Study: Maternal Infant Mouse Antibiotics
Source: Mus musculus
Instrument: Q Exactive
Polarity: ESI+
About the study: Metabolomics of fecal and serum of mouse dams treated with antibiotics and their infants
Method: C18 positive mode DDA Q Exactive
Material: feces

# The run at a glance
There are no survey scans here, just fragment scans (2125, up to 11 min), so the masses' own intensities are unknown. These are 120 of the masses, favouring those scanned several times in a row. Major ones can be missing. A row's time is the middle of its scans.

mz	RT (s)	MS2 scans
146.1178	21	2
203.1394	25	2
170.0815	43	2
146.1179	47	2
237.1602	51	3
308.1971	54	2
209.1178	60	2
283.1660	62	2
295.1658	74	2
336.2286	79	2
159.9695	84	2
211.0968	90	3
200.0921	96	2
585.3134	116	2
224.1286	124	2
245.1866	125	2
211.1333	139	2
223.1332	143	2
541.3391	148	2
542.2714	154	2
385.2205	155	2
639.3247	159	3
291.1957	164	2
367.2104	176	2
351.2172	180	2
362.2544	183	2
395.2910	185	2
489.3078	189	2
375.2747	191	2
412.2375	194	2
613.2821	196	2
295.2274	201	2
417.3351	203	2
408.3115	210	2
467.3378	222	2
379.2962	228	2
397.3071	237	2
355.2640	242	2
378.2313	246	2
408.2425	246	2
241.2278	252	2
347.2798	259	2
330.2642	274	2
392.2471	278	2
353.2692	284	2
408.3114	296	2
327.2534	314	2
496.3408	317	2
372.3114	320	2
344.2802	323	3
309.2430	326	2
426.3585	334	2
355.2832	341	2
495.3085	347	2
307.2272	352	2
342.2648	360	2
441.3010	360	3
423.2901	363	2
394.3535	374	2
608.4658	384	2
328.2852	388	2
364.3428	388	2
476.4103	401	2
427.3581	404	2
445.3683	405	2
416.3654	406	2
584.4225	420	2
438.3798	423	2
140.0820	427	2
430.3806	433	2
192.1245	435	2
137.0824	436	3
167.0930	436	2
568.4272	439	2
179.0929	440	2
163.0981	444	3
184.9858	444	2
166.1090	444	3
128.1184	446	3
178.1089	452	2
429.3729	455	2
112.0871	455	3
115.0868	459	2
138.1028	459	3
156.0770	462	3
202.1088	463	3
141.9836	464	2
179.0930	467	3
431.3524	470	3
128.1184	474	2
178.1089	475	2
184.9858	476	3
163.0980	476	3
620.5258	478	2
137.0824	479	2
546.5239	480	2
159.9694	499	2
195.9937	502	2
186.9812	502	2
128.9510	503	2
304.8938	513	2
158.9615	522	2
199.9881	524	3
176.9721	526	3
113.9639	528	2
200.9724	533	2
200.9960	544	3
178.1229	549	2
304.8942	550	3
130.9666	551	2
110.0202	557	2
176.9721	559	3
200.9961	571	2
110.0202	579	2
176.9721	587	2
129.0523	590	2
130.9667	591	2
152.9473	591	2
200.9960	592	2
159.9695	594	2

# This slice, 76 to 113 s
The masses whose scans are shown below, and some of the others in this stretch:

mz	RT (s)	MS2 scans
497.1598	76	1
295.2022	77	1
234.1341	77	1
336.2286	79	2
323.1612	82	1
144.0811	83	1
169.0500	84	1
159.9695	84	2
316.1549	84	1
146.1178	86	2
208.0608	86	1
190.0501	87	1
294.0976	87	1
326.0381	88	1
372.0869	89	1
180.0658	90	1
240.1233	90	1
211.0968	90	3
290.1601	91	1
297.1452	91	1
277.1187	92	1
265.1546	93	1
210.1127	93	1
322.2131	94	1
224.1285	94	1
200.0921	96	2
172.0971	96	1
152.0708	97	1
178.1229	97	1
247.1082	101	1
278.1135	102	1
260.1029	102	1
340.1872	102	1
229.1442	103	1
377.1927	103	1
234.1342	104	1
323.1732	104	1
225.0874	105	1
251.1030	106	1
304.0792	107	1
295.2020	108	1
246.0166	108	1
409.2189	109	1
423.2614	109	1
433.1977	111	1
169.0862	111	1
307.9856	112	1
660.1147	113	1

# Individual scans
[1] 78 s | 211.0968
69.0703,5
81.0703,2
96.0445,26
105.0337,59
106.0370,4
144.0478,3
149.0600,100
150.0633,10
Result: Likely formula C11H14O4 ([M+H]+, ion C11H15O4+). Confidence 0.97. Class: Benzene and substituted derivatives.
Ranked candidates for C11H14O4 [M+H]+: 56% 2-(2-Hydroxyethoxy)ethyl benzoate, O=C(OCCOCCO)c1ccccc1 | 44% not listed
Fragment ions: 69.0703 = C5H9+ | 105.0337 = C7H5O+ | 149.0600 = C9H9O2+ (C2H6O2 lost)

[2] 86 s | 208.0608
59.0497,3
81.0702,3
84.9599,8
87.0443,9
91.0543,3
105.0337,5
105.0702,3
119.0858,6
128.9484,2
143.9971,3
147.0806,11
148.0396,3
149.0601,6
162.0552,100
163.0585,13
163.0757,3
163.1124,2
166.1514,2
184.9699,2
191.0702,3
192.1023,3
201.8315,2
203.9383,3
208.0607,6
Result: Likely formula C10H9NO4 ([M+H]+, ion C10H10NO4+). Confidence 0.95.
Ranked candidates for C10H9NO4 [M+H]+: 11% 2-(6-hydroxy-2-oxo-1,3-dihydroindol-3-yl)acetic acid, O=C(O)CC1C(=O)Nc2cc(O)ccc21 | 4% 2-(5-hydroxy-2-oxo-1,3-dihydroindol-3-yl)acetic acid, O=C(O)CC1C(=O)Nc2ccc(O)cc21 (in silico) | 4% 2-(7-hydroxy-2-oxo-1,3-dihydroindol-3-yl)acetic acid, O=C(O)CC1C(=O)Nc2c(O)cccc21 | 81% not listed
Fragment ions: 87.0443 = C4H7O2+ | 105.0337 = C7H5O+ | 149.0601 = C9H9O2+ (CHNO2 lost) | 162.0552 = C9H8NO2+ (CH2O2 lost) | 208.0607 = C10H10NO4+ (precursor)

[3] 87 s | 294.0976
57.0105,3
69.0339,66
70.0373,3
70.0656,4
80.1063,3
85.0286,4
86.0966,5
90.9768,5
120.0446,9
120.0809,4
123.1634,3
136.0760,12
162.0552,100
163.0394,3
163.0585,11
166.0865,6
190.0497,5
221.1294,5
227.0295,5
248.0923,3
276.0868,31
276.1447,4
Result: Likely formula C14H15NO6 ([M+H]+, ion C14H16NO6+). Confidence 0.72.
Fragment ions: 69.0339 = C4H5O+ | 120.0446 = C7H6NO+ | 136.0760 = C8H10NO+ | 162.0552 = C9H8NO2+ | 166.0865 = C9H12NO2+ | 190.0497 = C10H8NO3+ | 276.0868 = C14H14NO5+ (H2O lost)

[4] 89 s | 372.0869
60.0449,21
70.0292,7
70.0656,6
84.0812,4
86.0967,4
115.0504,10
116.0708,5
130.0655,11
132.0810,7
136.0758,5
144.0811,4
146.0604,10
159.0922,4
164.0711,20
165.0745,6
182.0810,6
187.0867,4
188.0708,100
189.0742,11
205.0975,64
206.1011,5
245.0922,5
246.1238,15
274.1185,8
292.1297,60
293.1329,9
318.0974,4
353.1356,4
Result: Likely formula C14H17N3O7S ([M+H]+, ion C14H18N3O7S+). Confidence 0.95. Class: Carboxylic acids and derivatives.
Ranked candidates for C14H17N3O7S [M+H]+: 21% NC(COS(=O)(=O)O)C(=O)NC(Cc1c[nH]c2ccccc12)C(=O)O (in silico) | 79% not listed
Fragment ions: 60.0449 = C2H6NO+ | 70.0292 = C3H4NO+ | 70.0656 = C4H8N+ | 84.0812 = C5H10N+ | 86.0967 = C5H12N+ | 115.0504 = C4H7N2O2+ | 116.0708 = C5H10NO2+ | 130.0655 = C9H8N+ | 132.0810 = C9H10N+ | 136.0758 = C8H10NO+ | 144.0811 = C10H10N+ | 146.0604 = C9H8NO+ | 164.0711 = C9H10NO2+ | 182.0810 = C9H12NO3+ | 187.0867 = C11H11N2O+ | 188.0708 = C11H10NO2+ | 205.0975 = C11H13N2O2+ | 245.0922 = C13H13N2O3+ | 246.1238 = C13H16N3O2+ | 274.1185 = C14H16N3O3+ (H2O4S lost) | 292.1297 = C14H18N3O4+ (SO3 lost)

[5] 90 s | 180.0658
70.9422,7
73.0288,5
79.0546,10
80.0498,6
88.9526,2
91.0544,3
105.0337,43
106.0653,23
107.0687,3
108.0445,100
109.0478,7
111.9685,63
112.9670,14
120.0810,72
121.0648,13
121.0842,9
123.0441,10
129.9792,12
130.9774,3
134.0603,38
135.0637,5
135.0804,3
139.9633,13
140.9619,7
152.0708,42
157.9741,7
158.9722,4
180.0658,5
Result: Ion formula C9H10NO3+; adduct and structure open. Confidence 0.98.
Ranked candidates: 9% 2-[2-formyl-5-(hydroxymethyl)pyrrol-1-yl]propanoic acid, CC(C(=O)O)n1c(C=O)ccc1CO as [M+H-H2O]+ (in silico) | 8% CC1C(=O)OCc2ccc(C=O)n21 as [M+H]+ | 83% not listed
Fragment ions: 73.0288 = C3H5O2+ | 79.0546 = C6H7+ | 80.0498 = C5H6N+ | 105.0337 = C7H5O+ (C2H5NO2 lost) | 106.0653 = C7H8N+ (C2H2O3 lost) | 108.0445 = C6H6NO+ (C3H4O2 lost) | 121.0648 = C8H9O+ (CHNO2 lost) | 123.0441 = C7H7O2+ (C2H3NO lost) | 134.0603 = C8H8NO+ (CH2O2 lost) | 152.0708 = C8H10NO2+ (CO lost) | 180.0658 = C9H10NO3+ (precursor)

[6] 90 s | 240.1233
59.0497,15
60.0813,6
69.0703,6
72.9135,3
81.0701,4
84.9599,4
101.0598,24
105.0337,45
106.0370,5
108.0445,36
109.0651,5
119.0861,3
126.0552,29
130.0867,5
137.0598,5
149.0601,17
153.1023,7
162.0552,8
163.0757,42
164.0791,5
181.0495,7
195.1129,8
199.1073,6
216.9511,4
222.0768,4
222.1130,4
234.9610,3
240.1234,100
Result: Best ion formula, uncertain: C12H18NO4+. Confidence 0.74.
Fragment ions: 59.0497 = C3H7O+ | 60.0813 = C3H10N+ | 69.0703 = C5H9+ | 81.0701 = C6H9+ | 101.0598 = C5H9O2+ | 105.0337 = C7H5O+ | 108.0445 = C6H6NO+ | 109.0651 = C7H9O+ | 119.0861 = C9H11+ | 126.0552 = C6H8NO2+ | 130.0867 = C6H12NO2+ | 137.0598 = C8H9O2+ | 149.0601 = C9H9O2+ (C3H9NO2 lost) | 162.0552 = C9H8NO2+ | 163.0757 = C10H11O2+ (C2H7NO2 lost) | 181.0495 = C9H9O4+ (C3H9N lost) | 222.1130 = C12H16NO3+ (H2O lost) | 240.1234 = C12H18NO4+ (precursor)

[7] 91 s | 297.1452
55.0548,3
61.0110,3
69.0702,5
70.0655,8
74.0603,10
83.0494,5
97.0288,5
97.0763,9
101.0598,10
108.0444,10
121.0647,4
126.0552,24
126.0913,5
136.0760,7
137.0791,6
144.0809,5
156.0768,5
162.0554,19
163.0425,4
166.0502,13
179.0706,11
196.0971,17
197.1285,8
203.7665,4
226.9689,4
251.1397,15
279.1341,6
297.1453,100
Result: Likely formula C14H20N2O5 ([M+H]+, ion C14H21N2O5+). Confidence 0.74.
Fragment ions: 55.0548 = C4H7+ | 69.0702 = C5H9+ | 70.0655 = C4H8N+ | 74.0603 = C3H8NO+ | 83.0494 = C5H7O+ | 97.0288 = C5H5O2+ | 97.0763 = C5H9N2+ | 101.0598 = C5H9O2+ | 108.0444 = C6H6NO+ | 121.0647 = C8H9O+ | 126.0552 = C6H8NO2+ | 126.0913 = C7H12NO+ | 136.0760 = C8H10NO+ | 144.0809 = C10H10N+ | 162.0554 = C9H8NO2+ | 166.0502 = C8H8NO3+ | 179.0706 = C10H11O3+ | 196.0971 = C10H14NO3+ | 197.1285 = C10H17N2O2+ | 251.1397 = C13H19N2O3+ (CH2O2 lost) | 279.1341 = C14H19N2O4+ (H2O lost) | 297.1453 = C14H21N2O5+ (precursor)

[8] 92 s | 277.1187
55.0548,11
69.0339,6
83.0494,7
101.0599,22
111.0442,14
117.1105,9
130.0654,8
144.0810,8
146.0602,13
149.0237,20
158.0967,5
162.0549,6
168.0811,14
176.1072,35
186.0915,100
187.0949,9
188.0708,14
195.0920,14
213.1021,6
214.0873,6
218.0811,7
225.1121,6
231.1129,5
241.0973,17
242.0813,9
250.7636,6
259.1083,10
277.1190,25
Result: Likely formula C14H16N2O4 ([M+H]+, ion C14H17N2O4+). Confidence 0.89.
Fragment ions: 55.0548 = C4H7+ | 69.0339 = C4H5O+ | 83.0494 = C5H7O+ | 101.0599 = C5H9O2+ | 111.0442 = C6H7O2+ | 130.0654 = C9H8N+ | 144.0810 = C10H10N+ | 146.0602 = C9H8NO+ | 149.0237 = C8H5O3+ | 158.0967 = C11H12N+ | 162.0549 = C9H8NO2+ | 168.0811 = C12H10N+ | 176.1072 = C11H14NO+ | 186.0915 = C12H12NO+ (C2H5NO3 lost) | 188.0708 = C11H10NO2+ (C3H7NO2 lost) | 195.0920 = C13H11N2+ | 213.1021 = C13H13N2O+ (CH2O2 + H2O lost) | 214.0873 = C13H12NO2+ (CH5NO2 lost) | 218.0811 = C12H12NO3+ (C2H5NO lost) | 231.1129 = C13H15N2O2+ (CH2O2 lost) | 241.0973 = C14H13N2O2+ (2 H2O lost) | 242.0813 = C14H12NO3+ (H2O + NH3 lost) | 259.1083 = C14H15N2O3+ (H2O lost) | 277.1190 = C14H17N2O4+ (precursor)

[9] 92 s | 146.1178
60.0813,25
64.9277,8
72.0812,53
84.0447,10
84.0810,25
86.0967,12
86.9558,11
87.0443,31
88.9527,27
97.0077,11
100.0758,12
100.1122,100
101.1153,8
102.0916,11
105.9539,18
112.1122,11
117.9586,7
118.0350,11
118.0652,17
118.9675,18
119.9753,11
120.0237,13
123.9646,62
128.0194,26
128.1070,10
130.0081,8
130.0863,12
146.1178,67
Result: Ion formula C7H16NO2+; adduct and structure open. Confidence 1.00.
Fragment ions: 60.0813 = C3H10N+ (C4H6O2 lost) | 72.0812 = C4H10N+ (C3H6O2 lost) | 84.0447 = C4H6NO+ | 84.0810 = C5H10N+ (C2H6O2 lost) | 86.0967 = C5H12N+ (C2H4O2 lost) | 87.0443 = C4H7O2+ (C3H9N lost) | 100.0758 = C5H10NO+ (C2H6O lost) | 100.1122 = C6H14N+ (CH2O2 lost) | 102.0916 = C5H12NO+ (C2H4O lost) | 128.1070 = C7H14NO+ (H2O lost) | 130.0863 = C6H12NO2+ (CH4 lost) | 146.1178 = C7H16NO2+ (precursor)

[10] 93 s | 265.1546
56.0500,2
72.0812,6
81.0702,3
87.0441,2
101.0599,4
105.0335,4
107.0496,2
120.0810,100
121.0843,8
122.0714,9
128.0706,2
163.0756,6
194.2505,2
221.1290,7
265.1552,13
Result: Likely formula C14H20N2O3 ([M+H]+, ion C14H21N2O3+). Confidence 0.95.
Ranked candidates for C14H20N2O3 [M+H]+: 9% Phenylalanylvaline, CC(C)C(NC(=O)C(N)Cc1ccccc1)C(=O)O | 5% CC(C)C(NC(=O)CNCc1ccccc1)C(=O)O | 86% not listed
Fragment ions: 72.0812 = C4H10N+ | 120.0810 = C8H10N+ | 163.0756 = C10H11O2+ | 221.1290 = C12H17N2O2+ (C2H4O lost) | 265.1552 = C14H21N2O3+ (precursor)

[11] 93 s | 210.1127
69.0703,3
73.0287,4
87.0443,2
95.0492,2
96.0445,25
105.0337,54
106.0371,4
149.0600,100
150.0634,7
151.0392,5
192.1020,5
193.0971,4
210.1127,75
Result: Ion formula C11H16NO3+; adduct and structure open. Confidence 0.96.
Ranked candidates for C11H15NO3 [M+H]+: 22% N,N-bis(2-hydroxyethyl)benzamide, O=C(c1ccccc1)N(CCO)CCO | 78% not listed
Fragment ions: 96.0445 = C5H6NO+ | 105.0337 = C7H5O+ | 149.0600 = C9H9O2+ (C2H7NO lost) | 151.0392 = C8H7O3+ (C3H9N lost) | 192.1020 = C11H14NO2+ (H2O lost) | 210.1127 = C11H16NO3+ (precursor)

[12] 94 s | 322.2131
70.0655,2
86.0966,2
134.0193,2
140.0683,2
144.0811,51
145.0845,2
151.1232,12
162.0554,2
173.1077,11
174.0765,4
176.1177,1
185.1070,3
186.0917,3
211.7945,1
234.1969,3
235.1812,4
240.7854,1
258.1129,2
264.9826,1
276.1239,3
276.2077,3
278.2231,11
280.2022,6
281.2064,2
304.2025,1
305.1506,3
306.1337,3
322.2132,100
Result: Best ion formula, uncertain: C17H28N3O3+. Confidence 0.66.
Fragment ions: 86.0966 = C5H12N+ | 144.0811 = C10H10N+ | 151.1232 = C9H15N2+ | 162.0554 = C9H8NO2+ | 173.1077 = C11H13N2+ | 234.1969 = C14H24N3+ (C3H4O3 lost) | 235.1812 = C14H23N2O+ (C3H5NO2 lost) | 276.2077 = C16H26N3O+ (CH2O2 lost) | 278.2231 = C16H28N3O+ (CO2 lost) | 280.2022 = C15H26N3O2+ (C2H2O lost) | 322.2132 = C17H28N3O3+ (precursor)

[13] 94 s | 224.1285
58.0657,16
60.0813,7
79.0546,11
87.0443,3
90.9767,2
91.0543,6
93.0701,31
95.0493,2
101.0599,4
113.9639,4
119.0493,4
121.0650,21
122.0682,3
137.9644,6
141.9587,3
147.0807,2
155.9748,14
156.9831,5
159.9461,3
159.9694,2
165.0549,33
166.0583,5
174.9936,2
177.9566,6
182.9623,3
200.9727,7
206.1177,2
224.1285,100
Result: Ion formula C12H18NO3+; adduct and structure open. Confidence 1.00.
Fragment ions: 58.0657 = C3H8N+ | 60.0813 = C3H10N+ | 79.0546 = C6H7+ | 87.0443 = C4H7O2+ | 91.0543 = C7H7+ | 93.0701 = C7H9+ | 95.0493 = C6H7O+ | 101.0599 = C5H9O2+ | 119.0493 = C8H7O+ | 121.0650 = C8H9O+ | 147.0807 = C10H11O+ (C2H7NO2 lost) | 165.0549 = C9H9O3+ (C3H9N lost) | 206.1177 = C12H16NO2+ (H2O lost) | 224.1285 = C12H18NO3+ (precursor)

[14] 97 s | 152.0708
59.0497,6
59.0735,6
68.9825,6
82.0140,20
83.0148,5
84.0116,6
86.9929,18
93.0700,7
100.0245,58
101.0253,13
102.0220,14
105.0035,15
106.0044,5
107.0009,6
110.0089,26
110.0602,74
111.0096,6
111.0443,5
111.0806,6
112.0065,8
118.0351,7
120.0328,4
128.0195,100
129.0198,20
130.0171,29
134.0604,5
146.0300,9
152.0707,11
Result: Ion formula C8H10NO2+; adduct and structure open. Some main peaks are unassigned, so the spectrum may be mixed.

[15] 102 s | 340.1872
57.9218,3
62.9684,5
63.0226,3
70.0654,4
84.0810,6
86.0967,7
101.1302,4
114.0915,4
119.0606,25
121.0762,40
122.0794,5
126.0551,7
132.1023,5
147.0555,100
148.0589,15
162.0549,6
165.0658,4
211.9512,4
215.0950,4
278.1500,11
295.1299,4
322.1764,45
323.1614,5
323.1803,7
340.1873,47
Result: Likely formula C16H25N3O5 ([M+H]+, ion C16H26N3O5+). This scan alone may not settle the call. Confidence 0.81.
Fragment ions: 70.0654 = C4H8N+ | 84.0810 = C5H10N+ | 86.0967 = C5H12N+ | 119.0606 = C7H7N2+ | 121.0762 = C7H9N2+ | 126.0551 = C6H8NO2+ | 132.1023 = C6H14NO2+ | 147.0555 = C8H7N2O+ | 162.0549 = C9H8NO2+ | 278.1500 = C14H20N3O3+ (C2H6O2 lost) | 295.1299 = C14H19N2O5+ (C2H7N lost) | 322.1764 = C16H24N3O4+ (H2O lost) | 323.1614 = C16H23N2O5+ (NH3 lost) | 340.1873 = C16H26N3O5+ (precursor)

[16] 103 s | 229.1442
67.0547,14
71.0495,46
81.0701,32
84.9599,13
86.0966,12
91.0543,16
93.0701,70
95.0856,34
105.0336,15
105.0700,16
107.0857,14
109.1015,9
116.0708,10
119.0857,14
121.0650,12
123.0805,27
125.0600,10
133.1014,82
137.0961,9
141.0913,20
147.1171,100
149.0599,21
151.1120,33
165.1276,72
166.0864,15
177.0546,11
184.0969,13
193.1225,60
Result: Losses from the precursor: 2 H2O to 193.1225, CH2O2 + H2O to 165.1276. Fragments with one fitting formula: 165.1276 C11H17O+, 151.1120 C10H15O+, 141.0913 C8H13O2+, 137.0961 C9H13O+, 125.0600 C7H9O2+, 123.0805 C8H11O+, 109.1015 C8H13+, 107.0857 C8H11+, 95.0856 C7H11+, 93.0701 C7H9+, 86.0966 C5H12N+, 81.0701 C6H9+, 71.0495 C4H7O+, 67.0547 C5H7+.

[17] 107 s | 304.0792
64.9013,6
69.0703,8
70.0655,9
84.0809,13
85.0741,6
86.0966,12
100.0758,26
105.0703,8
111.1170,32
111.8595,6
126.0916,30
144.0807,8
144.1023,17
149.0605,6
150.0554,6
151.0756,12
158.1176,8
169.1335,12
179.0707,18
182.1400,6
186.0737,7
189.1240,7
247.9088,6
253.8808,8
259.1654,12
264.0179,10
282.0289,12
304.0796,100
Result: Fragments with one fitting formula: 144.1023 C7H14NO2+, 144.0807 C10H10N+, 126.0916 C7H12NO+, 105.0703 C8H9+, 100.0758 C5H10NO+, 86.0966 C5H12N+, 84.0809 C5H10N+, 70.0655 C4H8N+, 69.0703 C5H9+. Possible markers: 86.0966 (leucine or isoleucine immonium), 84.0809 (lysine or pipecolate immonium), 70.0655 (proline immonium). Tentative formulas, best first: C11H18N3O3S2+, score 0.09.

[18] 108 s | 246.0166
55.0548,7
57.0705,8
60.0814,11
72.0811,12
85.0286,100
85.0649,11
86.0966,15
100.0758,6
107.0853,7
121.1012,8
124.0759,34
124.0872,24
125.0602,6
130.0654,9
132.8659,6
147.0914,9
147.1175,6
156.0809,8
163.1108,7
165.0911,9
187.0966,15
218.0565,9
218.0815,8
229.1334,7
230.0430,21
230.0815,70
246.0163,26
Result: Ion formula C10H9KNO4+; adduct and structure open. Another ion of the same compound would help confirm this.

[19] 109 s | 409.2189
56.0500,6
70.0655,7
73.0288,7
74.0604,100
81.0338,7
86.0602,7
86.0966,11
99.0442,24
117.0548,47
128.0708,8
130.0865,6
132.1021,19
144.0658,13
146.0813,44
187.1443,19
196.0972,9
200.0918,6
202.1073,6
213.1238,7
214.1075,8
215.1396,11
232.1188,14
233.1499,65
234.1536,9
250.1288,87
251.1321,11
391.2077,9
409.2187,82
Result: Best ion formula, uncertain: C17H33N2O9+. Confidence 0.50.
Fragment ions: 56.0500 = C3H6N+ | 70.0655 = C4H8N+ | 73.0288 = C3H5O2+ | 74.0604 = C3H8NO+ | 81.0338 = C5H5O+ | 86.0602 = C4H8NO+ | 86.0966 = C5H12N+ | 99.0442 = C5H7O2+ | 117.0548 = C5H9O3+ | 128.0708 = C6H10NO2+ | 130.0865 = C6H12NO2+ | 132.1021 = C6H14NO2+ | 144.0658 = C6H10NO3+ | 146.0813 = C6H12NO3+ | 187.1443 = C9H19N2O2+ | 196.0972 = C10H14NO3+ | 200.0918 = C9H14NO4+ | 202.1073 = C9H16NO4+ | 213.1238 = C10H17N2O3+ | 214.1075 = C10H16NO4+ | 215.1396 = C10H19N2O3+ | 232.1188 = C10H18NO5+ | 233.1499 = C10H21N2O4+ | 250.1288 = C10H20NO6+ | 391.2077 = C17H31N2O8+ (H2O lost) | 409.2187 = C17H33N2O9+ (precursor)

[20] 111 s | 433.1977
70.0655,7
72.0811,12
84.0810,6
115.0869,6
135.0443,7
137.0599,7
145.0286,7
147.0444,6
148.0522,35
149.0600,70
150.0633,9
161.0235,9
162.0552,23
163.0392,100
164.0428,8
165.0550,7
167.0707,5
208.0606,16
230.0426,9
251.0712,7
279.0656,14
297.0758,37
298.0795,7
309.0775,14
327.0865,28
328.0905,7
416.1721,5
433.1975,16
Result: Tentative formulas, best first: C22H29N2O7+, score 0.67. Top candidate: [M+H]+ of C22H28N2O7. Assuming C22H29N2O7+: peaks explained: 416.1721 C22H26NO7+, 208.0606 C10H10NO4+, 167.0707 C9H11O3+, 165.0550 C9H9O3+, 163.0392 C9H7O3+, 162.0552 C9H8NO2+, 161.0235 C9H5O3+, 149.0600 C9H9O2+, 147.0444 C9H7O2+, 145.0286 C9H5O2+, 137.0599 C8H9O2+, 135.0443 C8H7O2+, 115.0869 C5H11N2O+, 84.0810 C5H10N+, 72.0811 C4H10N+, 70.0655 C4H8N+.

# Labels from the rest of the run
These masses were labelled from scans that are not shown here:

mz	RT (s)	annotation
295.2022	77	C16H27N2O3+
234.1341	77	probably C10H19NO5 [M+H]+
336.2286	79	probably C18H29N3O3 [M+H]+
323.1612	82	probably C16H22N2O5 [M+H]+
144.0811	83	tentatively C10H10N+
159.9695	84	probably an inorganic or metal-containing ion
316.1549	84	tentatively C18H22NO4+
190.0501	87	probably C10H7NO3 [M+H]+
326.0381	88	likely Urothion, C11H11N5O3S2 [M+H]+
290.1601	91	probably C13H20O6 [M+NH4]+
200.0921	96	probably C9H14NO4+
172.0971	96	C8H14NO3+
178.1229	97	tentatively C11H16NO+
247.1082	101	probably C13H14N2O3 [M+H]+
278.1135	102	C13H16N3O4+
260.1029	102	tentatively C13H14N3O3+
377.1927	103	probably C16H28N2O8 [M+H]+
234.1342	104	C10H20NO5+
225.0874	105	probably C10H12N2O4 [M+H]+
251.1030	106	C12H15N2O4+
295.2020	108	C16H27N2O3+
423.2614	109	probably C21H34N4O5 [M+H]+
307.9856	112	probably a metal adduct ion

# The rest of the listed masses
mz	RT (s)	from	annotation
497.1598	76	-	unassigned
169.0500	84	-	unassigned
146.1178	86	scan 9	C7H16NO2+
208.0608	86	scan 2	probably C10H9NO4 [M+H]+
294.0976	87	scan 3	probably C14H15NO6 [M+H]+
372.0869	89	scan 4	probably C14H17N3O7S [M+H]+
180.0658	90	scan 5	C9H10NO3+
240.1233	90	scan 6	tentatively C12H18NO4+
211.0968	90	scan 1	probably C11H14O4 [M+H]+
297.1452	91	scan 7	probably C14H20N2O5 [M+H]+
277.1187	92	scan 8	probably C14H16N2O4 [M+H]+
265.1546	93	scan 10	probably C14H20N2O3 [M+H]+
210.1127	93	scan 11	C11H16NO3+
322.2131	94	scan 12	tentatively C17H28N3O3+
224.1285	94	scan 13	C12H18NO3+
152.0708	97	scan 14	probably C8H10NO2+ (the spectrum may be mixed)
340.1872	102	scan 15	probably C16H25N3O5 [M+H]+
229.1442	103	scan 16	unassigned
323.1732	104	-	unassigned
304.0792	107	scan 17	unassigned
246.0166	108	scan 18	probably C10H9KNO4+
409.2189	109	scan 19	tentatively C17H33N2O9+
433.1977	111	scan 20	unassigned
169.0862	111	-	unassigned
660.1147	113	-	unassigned